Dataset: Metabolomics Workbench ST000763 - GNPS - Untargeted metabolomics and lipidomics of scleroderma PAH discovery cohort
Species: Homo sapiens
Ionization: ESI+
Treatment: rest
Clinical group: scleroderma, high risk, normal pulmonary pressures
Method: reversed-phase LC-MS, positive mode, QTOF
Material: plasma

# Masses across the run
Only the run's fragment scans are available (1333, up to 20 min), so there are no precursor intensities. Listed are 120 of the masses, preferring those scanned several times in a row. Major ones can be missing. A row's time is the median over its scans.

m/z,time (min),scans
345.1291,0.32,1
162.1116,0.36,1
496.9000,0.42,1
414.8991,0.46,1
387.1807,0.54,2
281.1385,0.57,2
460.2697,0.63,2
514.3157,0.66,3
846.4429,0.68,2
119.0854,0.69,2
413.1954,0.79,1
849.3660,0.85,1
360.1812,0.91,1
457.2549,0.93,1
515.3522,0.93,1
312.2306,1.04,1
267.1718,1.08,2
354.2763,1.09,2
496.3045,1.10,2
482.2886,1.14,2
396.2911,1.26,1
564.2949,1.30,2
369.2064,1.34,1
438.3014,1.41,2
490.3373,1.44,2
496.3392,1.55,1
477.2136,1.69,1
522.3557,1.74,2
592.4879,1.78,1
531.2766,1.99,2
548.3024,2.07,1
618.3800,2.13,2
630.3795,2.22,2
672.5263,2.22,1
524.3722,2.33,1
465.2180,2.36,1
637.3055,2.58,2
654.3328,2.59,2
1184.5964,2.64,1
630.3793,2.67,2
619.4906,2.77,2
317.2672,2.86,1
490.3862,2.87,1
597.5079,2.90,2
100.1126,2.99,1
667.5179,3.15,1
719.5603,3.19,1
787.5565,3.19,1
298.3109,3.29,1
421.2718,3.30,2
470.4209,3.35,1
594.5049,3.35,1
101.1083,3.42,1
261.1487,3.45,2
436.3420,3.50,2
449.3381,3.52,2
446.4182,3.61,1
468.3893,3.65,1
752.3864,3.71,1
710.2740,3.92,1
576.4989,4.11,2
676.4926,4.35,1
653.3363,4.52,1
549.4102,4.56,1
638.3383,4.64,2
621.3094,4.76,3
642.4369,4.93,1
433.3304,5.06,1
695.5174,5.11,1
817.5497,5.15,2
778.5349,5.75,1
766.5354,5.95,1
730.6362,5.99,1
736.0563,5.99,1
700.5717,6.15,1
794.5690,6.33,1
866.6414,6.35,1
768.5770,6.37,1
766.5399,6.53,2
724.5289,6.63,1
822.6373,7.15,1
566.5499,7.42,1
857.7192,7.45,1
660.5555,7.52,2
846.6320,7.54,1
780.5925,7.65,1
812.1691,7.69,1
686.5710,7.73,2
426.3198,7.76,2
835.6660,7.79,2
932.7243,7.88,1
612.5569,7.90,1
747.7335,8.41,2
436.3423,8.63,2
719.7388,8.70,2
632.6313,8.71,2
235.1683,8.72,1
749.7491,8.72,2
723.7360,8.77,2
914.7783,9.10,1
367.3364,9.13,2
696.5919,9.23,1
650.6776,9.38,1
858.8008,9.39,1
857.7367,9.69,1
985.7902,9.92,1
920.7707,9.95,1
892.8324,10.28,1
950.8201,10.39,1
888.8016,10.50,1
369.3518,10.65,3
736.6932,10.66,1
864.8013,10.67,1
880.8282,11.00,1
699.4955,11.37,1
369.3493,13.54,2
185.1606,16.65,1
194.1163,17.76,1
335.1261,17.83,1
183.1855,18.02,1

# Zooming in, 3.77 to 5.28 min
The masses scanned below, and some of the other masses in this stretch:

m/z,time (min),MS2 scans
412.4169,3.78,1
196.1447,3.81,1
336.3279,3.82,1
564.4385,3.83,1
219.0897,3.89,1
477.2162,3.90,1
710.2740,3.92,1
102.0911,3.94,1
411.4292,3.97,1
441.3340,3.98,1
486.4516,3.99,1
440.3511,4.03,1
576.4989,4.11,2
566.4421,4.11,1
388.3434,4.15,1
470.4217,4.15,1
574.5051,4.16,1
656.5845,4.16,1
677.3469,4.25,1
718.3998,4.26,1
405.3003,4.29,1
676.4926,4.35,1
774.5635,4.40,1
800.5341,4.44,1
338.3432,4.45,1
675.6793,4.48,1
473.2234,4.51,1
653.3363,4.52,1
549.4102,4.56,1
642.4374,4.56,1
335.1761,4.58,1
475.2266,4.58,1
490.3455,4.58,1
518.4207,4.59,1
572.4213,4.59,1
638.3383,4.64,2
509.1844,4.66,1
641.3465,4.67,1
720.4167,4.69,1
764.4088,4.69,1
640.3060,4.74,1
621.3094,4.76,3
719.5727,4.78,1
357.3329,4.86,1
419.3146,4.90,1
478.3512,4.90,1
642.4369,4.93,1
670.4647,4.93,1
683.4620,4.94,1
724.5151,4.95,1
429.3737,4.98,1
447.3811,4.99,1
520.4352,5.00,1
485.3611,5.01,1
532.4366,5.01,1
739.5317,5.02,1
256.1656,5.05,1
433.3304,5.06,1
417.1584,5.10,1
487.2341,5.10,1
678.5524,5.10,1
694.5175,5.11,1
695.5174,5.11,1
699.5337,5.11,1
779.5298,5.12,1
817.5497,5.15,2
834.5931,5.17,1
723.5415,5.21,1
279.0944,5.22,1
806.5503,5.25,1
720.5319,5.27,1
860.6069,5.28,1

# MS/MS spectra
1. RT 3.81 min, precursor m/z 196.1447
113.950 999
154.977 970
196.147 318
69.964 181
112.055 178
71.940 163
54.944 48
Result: Best ion formula, uncertain: C10H18N3O+. Another ion of the same compound would help confirm this. Much of the strong signal is not assigned to this ion.

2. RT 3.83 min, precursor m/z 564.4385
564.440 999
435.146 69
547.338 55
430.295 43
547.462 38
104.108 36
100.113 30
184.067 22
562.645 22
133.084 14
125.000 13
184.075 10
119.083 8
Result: Best ion formula, uncertain: C30H63NO6P+.

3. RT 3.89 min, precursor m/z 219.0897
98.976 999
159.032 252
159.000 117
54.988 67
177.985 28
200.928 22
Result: Reads as metal adduct ion. Estimated probability 0.71.

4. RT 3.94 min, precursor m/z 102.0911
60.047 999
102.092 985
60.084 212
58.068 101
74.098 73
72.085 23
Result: Best ion formula, uncertain: C5H12NO+.

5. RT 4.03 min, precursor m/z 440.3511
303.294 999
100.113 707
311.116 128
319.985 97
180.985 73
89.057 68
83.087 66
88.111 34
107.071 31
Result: By mass alone: 100.113 C6H14N+, 83.087 C6H11+. Candidate ion formulas, none certain: C29H46NO2+, score 0.45.

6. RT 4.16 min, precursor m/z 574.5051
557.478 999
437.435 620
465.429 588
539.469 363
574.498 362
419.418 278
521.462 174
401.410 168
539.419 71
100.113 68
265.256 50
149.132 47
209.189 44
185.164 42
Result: Likely formula C33H64O6 ([M+NH4]+, ion C33H68NO6+). Estimated probability 0.83. Likely class: Fatty Acyls.
Peak assignments:
557.478 = C33H65O6+ (NH3 lost)
539.469 = C33H63O5+ (H2O + NH3 lost)
465.429 = C30H57O3+
437.435 = C29H57O2+
149.132 = C11H17+

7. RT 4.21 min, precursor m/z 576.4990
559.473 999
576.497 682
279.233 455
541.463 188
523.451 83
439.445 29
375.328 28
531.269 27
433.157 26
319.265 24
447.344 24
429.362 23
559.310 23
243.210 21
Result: Likely formula C36H62O4 ([M+NH4]+, ion C36H66NO4+). Estimated probability 0.97. Likely class: Fatty Acyls.
Peak assignments:
576.497 = precursor
559.473 = C36H63O4+ (NH3 lost)
541.463 = C36H61O3+ (H2O + NH3 lost)
523.451 = C36H59O2+ (2 H2O + NH3 lost)
279.233 = C18H31O2+

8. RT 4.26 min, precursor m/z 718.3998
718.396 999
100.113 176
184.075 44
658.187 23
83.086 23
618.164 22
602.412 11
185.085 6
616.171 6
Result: By mass alone: 100.113 C6H14N+, 83.086 C6H11+.

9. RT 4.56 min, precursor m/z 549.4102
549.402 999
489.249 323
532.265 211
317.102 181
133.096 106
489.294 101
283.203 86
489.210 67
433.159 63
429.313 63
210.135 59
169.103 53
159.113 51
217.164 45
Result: Unknown.

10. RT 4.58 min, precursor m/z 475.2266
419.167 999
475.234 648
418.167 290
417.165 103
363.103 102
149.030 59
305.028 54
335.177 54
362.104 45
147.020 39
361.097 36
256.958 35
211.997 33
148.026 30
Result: Neutral losses: C4H8 to 419.167. Candidate ion formulas, none certain: C25H35N2O5S+, score 0.12.

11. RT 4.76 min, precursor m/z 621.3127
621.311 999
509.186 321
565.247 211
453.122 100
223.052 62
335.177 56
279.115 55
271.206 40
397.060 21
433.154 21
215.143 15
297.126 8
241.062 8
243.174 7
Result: Likely formula C33H50O7P2 ([M+H]+, ion C33H51O7P2+). Estimated probability 0.94. Likely class: Benzene and substituted derivatives.
Peak assignments:
621.311 = precursor
565.247 = C29H43O7P2+ (C4H8 lost)
509.186 = C25H35O7P2+
453.122 = C21H27O7P2+
433.154 = C19H31O7P2+
397.060 = C17H19O7P2+
279.115 = C15H20O3P+
271.206 = C19H27O+
223.052 = C11H12O3P+
215.143 = C15H19O+

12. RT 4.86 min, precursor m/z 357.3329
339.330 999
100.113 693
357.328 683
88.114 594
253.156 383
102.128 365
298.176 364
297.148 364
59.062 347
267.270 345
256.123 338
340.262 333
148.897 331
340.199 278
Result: By mass alone: 102.128 C6H16N+, 100.113 C6H14N+.

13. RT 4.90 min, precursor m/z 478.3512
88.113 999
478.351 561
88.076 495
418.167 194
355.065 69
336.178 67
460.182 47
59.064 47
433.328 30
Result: By mass alone: 88.113 C5H14N+, 88.076 C4H10NO+.

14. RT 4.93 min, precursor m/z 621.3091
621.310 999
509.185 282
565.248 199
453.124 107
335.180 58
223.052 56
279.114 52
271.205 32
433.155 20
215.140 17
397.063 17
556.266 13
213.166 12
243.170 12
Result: Likely formula C33H50O7P2 ([M+H]+, ion C33H51O7P2+). Estimated probability 0.94. Likely class: Benzene and substituted derivatives.
Peak assignments:
621.310 = precursor
565.248 = C29H43O7P2+ (C4H8 lost)
509.185 = C25H35O7P2+
453.124 = C21H27O7P2+
433.155 = C19H31O7P2+
397.063 = C17H19O7P2+
271.205 = C19H27O+
223.052 = C11H12O3P+

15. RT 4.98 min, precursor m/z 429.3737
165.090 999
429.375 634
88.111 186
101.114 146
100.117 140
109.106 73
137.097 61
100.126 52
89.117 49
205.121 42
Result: Composition C29H49O2+; not identified further. This scan alone may not settle the call.

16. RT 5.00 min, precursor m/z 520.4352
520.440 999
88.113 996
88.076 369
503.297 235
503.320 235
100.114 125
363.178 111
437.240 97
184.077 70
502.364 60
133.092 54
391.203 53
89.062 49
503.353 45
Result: By mass alone: 88.113 C5H14N+, 88.076 C4H10NO+. Candidate ion formulas, none certain: C32H58NO4+, score 0.19.

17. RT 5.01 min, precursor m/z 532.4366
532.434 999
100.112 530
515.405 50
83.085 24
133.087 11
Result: Candidate ion formulas, none certain: C33H58NO4+, score 0.67. Under C33H58NO4+: fragment formulas: 100.112 C6H14N+, 83.085 C6H11+.

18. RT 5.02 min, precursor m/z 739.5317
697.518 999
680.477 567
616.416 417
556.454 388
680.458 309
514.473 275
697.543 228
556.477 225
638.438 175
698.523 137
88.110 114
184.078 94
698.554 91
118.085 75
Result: Tentatively the lipid SM 34:2;O3 (C39H77N2O7P, [M+Na]+). This scan alone may not settle the call. Estimated probability 0.68.
Peak assignments:
697.518 = C38H75NaO7P+ (CH2N2 lost)

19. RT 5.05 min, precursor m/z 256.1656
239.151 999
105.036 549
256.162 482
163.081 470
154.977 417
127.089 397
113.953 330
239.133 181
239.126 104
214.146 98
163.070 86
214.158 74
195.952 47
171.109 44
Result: Best ion formula, uncertain: C12H22N3O3+. This scan alone may not settle the call. Much of the strong signal is not assigned to this ion.

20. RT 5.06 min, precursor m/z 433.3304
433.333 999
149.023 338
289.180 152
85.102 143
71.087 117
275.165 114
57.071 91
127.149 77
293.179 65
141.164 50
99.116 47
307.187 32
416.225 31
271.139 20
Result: Likely formula C27H44O4 ([M+H]+, ion C27H45O4+). Estimated probability 1.00. Likely class: Benzene and substituted derivatives.
Peak assignments:
433.333 = precursor
289.180 = C18H25O3+
275.165 = C17H23O3+
149.023 = C8H5O3+
141.164 = C10H21+
127.149 = C9H19+
85.102 = C6H13+
71.087 = C5H11+

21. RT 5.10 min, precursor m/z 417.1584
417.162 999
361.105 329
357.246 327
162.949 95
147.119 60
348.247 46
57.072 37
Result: Best ion formula, uncertain: C19H31O6P2+. This scan alone may not settle the call.

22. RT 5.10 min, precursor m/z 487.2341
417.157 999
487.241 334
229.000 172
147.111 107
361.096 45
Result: Best ion formula, uncertain: C24H41O6P2+. This scan alone may not settle the call.

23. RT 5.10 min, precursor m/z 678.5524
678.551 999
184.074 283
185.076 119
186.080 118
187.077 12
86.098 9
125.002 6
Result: Candidate ion formulas, none certain: C36H77N3O6P+, score 0.13.

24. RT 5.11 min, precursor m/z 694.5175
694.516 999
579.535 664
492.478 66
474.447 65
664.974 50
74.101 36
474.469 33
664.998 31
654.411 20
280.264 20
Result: Candidate ion formulas, none certain: C40H73NO6P+, score 0.45.

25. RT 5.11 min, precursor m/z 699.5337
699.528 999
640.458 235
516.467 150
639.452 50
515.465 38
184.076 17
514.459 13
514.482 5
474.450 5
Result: Best ion formula, uncertain: C37H75N2NaO6P+. The selected precursor is its M+2 isotope peak. Estimated probability 0.51.

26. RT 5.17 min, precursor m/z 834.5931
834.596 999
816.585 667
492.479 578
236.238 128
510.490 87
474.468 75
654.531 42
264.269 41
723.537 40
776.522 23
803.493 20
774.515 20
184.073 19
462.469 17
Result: Tentatively the lipid Hex2Cer 32:1;O2 (C44H83NO13, [M+H]+). Estimated probability 0.57.
Peak assignments:
834.596 = precursor
816.585 = C44H82NO12+ (H2O lost)
654.531 = C38H72NO7+
510.490 = C32H64NO3+
492.479 = C32H62NO2+
474.468 = C32H60NO+
264.269 = C18H34N+
236.238 = C16H30N+

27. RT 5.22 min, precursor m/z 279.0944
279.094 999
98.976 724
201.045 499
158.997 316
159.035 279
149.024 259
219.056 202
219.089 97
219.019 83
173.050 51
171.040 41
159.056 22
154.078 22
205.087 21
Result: Composition C18H16OP+; not identified further.

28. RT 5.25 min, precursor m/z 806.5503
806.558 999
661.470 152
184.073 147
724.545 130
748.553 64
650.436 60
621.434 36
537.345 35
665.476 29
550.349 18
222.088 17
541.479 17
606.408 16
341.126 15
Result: Best ion formula, uncertain: C42H81NO11P+. Estimated probability 0.51.
Peak assignments:
806.558 = precursor
748.553 = C40H79NO9P+ (C2H2O2 lost)
665.476 = C35H70O9P+
550.349 = C27H53NO8P+
541.479 = C33H66O3P+
222.088 = C12H14O4+•
184.073 = C5H15NO4P+

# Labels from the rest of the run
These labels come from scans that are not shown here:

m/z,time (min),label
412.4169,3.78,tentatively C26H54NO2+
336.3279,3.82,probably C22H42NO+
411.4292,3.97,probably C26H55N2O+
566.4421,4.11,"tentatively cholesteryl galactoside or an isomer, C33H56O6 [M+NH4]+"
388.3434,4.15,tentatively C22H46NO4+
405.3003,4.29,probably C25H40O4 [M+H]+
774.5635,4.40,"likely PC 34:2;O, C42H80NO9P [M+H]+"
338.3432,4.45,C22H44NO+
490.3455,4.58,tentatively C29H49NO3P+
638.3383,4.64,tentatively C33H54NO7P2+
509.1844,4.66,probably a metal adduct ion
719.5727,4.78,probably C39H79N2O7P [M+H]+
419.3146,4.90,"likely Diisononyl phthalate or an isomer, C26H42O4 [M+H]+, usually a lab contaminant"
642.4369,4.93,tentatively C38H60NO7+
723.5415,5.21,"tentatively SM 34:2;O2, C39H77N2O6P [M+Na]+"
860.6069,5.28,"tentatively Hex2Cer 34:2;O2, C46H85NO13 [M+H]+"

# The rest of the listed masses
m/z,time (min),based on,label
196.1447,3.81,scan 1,tentatively C10H18N3O+ (the spectrum may be mixed)
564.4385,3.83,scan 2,tentatively C30H63NO6P+
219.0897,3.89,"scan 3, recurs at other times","probably a metal adduct ion (perhaps background, or a peak's tail)"
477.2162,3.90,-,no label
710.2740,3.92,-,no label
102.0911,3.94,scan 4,tentatively C5H12NO+
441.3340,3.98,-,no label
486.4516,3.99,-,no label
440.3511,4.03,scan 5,no label
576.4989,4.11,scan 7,probably C36H62O4 [M+NH4]+
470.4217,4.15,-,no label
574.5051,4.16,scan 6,probably C33H64O6 [M+NH4]+
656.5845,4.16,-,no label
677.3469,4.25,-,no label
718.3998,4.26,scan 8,no label
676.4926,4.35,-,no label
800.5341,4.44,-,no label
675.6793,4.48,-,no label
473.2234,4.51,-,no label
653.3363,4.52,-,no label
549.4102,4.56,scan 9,no label
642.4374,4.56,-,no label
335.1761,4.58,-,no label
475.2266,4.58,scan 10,no label
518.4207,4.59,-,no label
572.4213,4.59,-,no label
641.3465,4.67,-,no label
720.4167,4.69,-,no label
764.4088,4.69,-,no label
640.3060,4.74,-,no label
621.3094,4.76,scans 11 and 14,probably C33H50O7P2 [M+H]+
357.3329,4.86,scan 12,no label
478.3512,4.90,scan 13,no label
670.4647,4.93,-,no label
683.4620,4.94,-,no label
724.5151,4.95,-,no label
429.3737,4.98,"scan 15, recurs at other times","probably C29H49O2+ (perhaps background, or a peak's tail)"
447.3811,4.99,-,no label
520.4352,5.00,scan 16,no label
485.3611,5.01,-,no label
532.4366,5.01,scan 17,no label
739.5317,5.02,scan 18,"tentatively SM 34:2;O3, C39H77N2O7P [M+Na]+"
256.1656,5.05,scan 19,tentatively C12H22N3O3+ (the spectrum may be mixed)
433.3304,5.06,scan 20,probably C27H44O4 [M+H]+
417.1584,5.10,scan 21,tentatively C19H31O6P2+
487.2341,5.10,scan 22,tentatively C24H41O6P2+
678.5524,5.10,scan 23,no label
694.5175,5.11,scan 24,no label
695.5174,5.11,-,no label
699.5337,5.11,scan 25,perhaps an isotope peak of C37H75N2NaO6P+
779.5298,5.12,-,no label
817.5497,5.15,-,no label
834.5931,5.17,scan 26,"tentatively Hex2Cer 32:1;O2, C44H83NO13 [M+H]+"
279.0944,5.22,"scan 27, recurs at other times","probably C18H16OP+ (perhaps background, or a peak's tail)"
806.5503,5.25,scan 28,tentatively C42H81NO11P+
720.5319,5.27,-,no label